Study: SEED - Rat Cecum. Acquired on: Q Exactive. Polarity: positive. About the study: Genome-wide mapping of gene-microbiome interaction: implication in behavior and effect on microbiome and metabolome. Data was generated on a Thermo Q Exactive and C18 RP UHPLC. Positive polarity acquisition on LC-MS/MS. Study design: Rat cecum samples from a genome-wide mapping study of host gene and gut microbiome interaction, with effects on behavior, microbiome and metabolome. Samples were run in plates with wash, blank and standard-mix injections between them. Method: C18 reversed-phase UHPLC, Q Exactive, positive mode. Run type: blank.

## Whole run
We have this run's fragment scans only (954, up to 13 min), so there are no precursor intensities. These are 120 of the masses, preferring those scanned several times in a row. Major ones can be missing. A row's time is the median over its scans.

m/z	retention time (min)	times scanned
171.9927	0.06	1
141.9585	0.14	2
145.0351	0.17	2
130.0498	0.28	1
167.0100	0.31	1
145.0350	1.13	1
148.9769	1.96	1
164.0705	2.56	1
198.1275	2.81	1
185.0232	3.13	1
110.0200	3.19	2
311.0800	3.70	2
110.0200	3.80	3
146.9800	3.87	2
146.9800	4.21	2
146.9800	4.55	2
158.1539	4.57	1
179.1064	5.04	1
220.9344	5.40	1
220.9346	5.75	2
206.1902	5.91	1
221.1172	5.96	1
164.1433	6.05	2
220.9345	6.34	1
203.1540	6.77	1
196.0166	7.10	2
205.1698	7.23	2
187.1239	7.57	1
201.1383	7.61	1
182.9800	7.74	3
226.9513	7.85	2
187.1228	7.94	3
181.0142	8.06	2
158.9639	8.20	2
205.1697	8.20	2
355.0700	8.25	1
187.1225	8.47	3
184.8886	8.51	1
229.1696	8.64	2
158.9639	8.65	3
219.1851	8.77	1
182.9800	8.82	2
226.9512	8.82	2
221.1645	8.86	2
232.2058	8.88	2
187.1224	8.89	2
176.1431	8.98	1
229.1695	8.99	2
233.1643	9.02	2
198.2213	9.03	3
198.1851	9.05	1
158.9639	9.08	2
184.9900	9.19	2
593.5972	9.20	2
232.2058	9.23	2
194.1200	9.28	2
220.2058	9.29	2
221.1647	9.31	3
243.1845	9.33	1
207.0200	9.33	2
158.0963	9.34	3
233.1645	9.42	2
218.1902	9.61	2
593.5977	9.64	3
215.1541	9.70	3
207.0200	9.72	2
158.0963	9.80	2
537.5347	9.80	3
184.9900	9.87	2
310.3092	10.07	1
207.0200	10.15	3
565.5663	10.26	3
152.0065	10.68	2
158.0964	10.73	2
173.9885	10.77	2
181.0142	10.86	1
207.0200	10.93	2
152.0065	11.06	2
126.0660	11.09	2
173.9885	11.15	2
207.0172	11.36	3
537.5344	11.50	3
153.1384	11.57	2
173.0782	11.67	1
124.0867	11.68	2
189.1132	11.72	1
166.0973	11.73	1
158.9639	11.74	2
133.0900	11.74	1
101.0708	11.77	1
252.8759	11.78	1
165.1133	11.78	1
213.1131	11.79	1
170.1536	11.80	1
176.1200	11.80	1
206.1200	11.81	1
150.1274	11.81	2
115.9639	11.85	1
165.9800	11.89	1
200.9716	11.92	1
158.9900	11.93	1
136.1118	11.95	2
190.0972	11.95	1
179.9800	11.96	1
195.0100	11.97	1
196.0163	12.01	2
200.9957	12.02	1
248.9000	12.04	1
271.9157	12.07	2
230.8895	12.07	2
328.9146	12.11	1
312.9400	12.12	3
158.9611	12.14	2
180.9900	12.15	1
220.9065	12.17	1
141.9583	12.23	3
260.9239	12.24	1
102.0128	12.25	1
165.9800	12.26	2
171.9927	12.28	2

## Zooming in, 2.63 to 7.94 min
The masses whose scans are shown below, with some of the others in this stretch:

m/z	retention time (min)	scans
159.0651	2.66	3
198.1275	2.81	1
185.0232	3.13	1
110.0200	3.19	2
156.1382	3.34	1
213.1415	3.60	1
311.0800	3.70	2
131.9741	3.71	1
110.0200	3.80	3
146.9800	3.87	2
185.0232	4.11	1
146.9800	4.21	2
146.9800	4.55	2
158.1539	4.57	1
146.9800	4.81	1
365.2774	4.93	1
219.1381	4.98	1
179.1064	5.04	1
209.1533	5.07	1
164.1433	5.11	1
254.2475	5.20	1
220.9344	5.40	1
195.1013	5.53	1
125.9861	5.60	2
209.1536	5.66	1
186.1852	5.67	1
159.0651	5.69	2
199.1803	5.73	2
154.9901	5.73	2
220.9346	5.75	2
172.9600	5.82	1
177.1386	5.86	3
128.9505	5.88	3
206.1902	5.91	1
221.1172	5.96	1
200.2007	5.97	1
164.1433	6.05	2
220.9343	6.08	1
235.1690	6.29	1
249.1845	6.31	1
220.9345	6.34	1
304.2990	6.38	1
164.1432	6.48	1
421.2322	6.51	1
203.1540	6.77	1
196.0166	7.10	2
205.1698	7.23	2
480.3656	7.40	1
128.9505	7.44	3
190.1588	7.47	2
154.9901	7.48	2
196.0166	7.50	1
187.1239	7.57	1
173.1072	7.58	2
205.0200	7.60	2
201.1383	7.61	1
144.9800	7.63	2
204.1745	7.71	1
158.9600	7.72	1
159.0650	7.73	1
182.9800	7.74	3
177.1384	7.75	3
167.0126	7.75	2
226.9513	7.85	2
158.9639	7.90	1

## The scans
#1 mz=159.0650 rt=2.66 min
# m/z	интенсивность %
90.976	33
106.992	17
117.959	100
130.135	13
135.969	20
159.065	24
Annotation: Ion formula probably C7H11O4+.

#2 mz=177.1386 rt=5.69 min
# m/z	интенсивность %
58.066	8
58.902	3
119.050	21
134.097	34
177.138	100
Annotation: Ion C11H17N2+, likely [M+H]+ of C11H16N2; structure open.
Possible structures for C11H16N2 [M+H]+ (probability):
0.20 1-(3-Methylphenyl)piperazine, Cc1cccc(N2CCNCC2)c1
0.05 1-(4-methylphenyl)piperazine, Cc1ccc(N2CCNCC2)cc1
0.03 Ortho-Methylphenylpiperazine, Cc1ccccc1N1CCNCC1
0.03 1-methyl-3-phenylpiperazine, CN1CCNC(c2ccccc2)C1
0.69 other
Peak formulas, by exact mass:
58.066: C3H8N+ (C8H9N lost)
134.097: C9H12N+ (C2H5N lost)
177.138: precursor

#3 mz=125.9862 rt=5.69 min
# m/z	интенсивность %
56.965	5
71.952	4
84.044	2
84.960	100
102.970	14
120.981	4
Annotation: Reads as calcium adduct ion (CaC3H4NO2+).

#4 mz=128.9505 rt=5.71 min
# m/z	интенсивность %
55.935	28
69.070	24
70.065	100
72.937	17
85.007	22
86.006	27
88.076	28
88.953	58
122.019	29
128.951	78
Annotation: Reads as iron adduct ion (FeC2H3NO2+). A better scan would help confirm this.

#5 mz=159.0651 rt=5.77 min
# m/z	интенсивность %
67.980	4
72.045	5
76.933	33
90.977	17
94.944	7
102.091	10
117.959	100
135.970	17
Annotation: Reads as inorganic or metal-containing ion.

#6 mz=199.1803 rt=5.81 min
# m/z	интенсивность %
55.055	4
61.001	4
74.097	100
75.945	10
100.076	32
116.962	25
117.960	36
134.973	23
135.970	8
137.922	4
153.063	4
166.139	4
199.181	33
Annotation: Ion C11H23N2O+, likely [M+H]+ of C11H22N2O; structure open. Likely class: Organic carbonic acids and derivatives.
Possible structures for C11H22N2O [M+H]+ (probability):
0.17 3-cyclohexyl-1,1-diethylurea, CCN(CC)C(=O)NC1CCCCC1
0.83 other
Peak formulas, by exact mass:
55.055: C4H7+ (C7H16N2O lost)
74.097: C4H12N+ (C7H11NO lost)
100.076: C5H10NO+ (C6H13N lost)
199.181: precursor

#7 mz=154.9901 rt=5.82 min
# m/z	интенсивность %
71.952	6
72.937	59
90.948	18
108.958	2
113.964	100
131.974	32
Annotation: Reads as inorganic or metal-containing ion.

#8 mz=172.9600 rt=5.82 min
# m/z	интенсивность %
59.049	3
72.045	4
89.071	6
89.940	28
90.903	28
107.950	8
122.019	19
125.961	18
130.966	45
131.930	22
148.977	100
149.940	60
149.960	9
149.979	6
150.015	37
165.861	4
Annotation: Reads as inorganic or metal-containing ion.

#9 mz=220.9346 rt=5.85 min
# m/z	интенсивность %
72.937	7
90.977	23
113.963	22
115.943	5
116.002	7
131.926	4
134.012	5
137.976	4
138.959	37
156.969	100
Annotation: Reads as inorganic or metal-containing ion.

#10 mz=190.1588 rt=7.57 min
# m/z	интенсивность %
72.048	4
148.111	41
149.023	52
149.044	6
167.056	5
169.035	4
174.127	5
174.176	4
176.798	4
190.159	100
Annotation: Composition C13H20N+; not identified further. A better scan would help confirm this.

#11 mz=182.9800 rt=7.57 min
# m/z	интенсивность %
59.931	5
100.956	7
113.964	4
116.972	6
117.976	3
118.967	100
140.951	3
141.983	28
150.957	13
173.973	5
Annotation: Reads as inorganic or metal-containing ion.

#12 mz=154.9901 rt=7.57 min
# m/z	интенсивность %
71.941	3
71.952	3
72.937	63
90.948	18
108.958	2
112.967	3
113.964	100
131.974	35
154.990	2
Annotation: Reads as inorganic or metal-containing ion.

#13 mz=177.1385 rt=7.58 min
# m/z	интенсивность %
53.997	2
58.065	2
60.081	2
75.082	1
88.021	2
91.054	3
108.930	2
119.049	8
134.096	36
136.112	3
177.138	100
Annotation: Ion C11H17N2+, likely [M+H]+ of C11H16N2; structure open.
Possible structures for C11H16N2 [M+H]+ (probability):
0.20 1-(3-Methylphenyl)piperazine, Cc1cccc(N2CCNCC2)c1
0.05 1-(4-methylphenyl)piperazine, Cc1ccc(N2CCNCC2)cc1
0.03 Ortho-Methylphenylpiperazine, Cc1ccccc1N1CCNCC1
0.03 1-methyl-3-phenylpiperazine, CN1CCNC(c2ccccc2)C1
0.69 other
Peak formulas, by exact mass:
58.065: C3H8N+ (C8H9N lost)
60.081: C3H10N+ (C8H7N lost)
91.054: C7H7+ (C4H10N2 lost)
134.096: C9H12N+ (C2H5N lost)
136.112: C9H14N+ (C2H3N lost)
177.138: precursor

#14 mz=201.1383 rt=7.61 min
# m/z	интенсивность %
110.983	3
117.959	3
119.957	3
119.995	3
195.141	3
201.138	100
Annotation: Ion formula probably C13H17N2+. A better scan would help confirm this.

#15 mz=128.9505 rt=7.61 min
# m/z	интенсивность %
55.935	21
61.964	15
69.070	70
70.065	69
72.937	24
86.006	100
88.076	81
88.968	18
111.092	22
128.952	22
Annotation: Reads as iron adduct ion (FeC2H3NO2+). A better scan would help confirm this.

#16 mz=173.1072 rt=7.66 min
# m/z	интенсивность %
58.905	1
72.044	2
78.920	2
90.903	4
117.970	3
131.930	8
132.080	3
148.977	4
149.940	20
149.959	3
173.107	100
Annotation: Reads as inorganic or metal-containing ion.

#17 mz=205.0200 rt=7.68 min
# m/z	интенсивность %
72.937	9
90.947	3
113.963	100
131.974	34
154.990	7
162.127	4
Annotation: Reads as inorganic or metal-containing ion.

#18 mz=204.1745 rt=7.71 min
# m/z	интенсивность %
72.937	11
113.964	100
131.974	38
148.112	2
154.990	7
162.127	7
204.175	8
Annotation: Composition C14H22N+; not identified further. Another ion of the same compound would help confirm this. Much of the strong signal is not assigned to this ion.

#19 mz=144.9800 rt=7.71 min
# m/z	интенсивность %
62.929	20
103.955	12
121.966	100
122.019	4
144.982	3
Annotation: Reads as inorganic or metal-containing ion.

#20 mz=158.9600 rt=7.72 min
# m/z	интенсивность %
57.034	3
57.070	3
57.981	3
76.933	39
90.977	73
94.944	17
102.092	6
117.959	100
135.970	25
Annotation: Reads as inorganic or metal-containing ion.

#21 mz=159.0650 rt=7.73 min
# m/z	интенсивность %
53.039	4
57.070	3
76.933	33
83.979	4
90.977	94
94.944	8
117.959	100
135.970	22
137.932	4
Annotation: Reads as inorganic or metal-containing ion.

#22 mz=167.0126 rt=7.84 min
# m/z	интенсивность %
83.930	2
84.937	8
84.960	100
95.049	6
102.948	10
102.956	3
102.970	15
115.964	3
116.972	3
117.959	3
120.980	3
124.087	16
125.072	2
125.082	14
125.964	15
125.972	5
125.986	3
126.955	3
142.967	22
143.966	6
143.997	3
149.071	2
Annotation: Reads as inorganic or metal-containing ion.

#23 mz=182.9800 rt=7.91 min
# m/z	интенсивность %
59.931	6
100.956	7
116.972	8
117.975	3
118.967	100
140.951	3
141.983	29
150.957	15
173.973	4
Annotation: Reads as inorganic or metal-containing ion.

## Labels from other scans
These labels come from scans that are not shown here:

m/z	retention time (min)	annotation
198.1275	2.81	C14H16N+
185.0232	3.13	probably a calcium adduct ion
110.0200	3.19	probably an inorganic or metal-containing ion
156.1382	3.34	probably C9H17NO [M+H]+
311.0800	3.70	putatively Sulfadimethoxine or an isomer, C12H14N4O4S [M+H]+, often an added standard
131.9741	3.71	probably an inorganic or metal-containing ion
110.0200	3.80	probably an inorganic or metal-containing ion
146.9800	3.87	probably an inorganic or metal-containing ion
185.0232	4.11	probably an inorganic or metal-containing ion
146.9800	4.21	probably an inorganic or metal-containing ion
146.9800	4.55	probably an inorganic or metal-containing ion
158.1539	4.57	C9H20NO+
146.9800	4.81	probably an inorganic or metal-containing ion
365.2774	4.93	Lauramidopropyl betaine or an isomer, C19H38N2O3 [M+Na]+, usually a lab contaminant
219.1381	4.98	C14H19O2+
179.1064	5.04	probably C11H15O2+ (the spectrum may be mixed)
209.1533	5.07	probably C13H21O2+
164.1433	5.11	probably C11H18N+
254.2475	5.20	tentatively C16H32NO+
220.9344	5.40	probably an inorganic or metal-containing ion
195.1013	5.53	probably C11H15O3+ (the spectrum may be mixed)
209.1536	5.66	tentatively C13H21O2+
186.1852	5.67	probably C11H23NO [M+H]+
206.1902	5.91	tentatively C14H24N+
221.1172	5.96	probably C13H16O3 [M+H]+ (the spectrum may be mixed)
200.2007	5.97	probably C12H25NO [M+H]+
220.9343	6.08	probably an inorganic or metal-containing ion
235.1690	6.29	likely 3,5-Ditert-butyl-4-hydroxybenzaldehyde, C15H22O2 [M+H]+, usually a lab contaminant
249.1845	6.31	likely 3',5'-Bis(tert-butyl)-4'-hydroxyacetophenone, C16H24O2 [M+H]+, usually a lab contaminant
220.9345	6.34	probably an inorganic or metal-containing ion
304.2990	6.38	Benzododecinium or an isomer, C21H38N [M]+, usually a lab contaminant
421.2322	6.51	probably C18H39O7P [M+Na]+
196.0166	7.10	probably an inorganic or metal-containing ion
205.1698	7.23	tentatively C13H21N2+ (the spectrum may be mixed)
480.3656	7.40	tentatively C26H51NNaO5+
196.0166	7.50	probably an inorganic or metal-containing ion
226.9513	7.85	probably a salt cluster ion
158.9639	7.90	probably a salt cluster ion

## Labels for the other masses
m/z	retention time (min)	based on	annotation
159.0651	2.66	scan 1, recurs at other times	tentatively C7H11O4+ (perhaps background, or a peak's tail)
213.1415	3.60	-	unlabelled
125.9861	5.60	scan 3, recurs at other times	probably a calcium adduct ion (perhaps background, or a peak's tail)
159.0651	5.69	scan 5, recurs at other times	probably an inorganic or metal-containing ion (perhaps background, or a peak's tail)
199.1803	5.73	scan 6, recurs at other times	probably C11H22N2O [M+H]+ (perhaps background, or a peak's tail)
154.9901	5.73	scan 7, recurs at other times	probably an inorganic or metal-containing ion (perhaps background, or a peak's tail)
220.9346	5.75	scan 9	probably an inorganic or metal-containing ion
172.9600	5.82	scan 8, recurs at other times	probably an inorganic or metal-containing ion (perhaps background, or a peak's tail)
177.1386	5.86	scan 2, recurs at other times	probably C11H16N2 [M+H]+ (perhaps background, or a peak's tail)
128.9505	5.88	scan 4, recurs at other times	probably an iron adduct ion (perhaps background, or a peak's tail)
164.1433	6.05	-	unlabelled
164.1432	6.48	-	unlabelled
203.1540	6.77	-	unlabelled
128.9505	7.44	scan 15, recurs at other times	probably an iron adduct ion (perhaps background, or a peak's tail)
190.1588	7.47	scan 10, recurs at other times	probably C13H20N+ (perhaps background, or a peak's tail)
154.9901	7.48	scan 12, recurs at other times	probably an inorganic or metal-containing ion (perhaps background, or a peak's tail)
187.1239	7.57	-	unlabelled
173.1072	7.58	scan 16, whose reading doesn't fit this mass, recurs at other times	unlabelled (perhaps background, or a peak's tail)
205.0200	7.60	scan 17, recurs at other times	probably an inorganic or metal-containing ion (perhaps background, or a peak's tail)
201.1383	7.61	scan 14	tentatively C13H17N2+
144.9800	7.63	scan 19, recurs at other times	probably an inorganic or metal-containing ion (perhaps background, or a peak's tail)
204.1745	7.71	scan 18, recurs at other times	probably C14H22N+ (the spectrum may be mixed) (perhaps background, or a peak's tail)
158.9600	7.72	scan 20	probably an inorganic or metal-containing ion
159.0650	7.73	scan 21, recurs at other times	probably an inorganic or metal-containing ion (perhaps background, or a peak's tail)
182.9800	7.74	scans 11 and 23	probably an inorganic or metal-containing ion
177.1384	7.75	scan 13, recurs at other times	probably C11H16N2 [M+H]+ (perhaps background, or a peak's tail)
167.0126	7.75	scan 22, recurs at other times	probably an inorganic or metal-containing ion (perhaps background, or a peak's tail)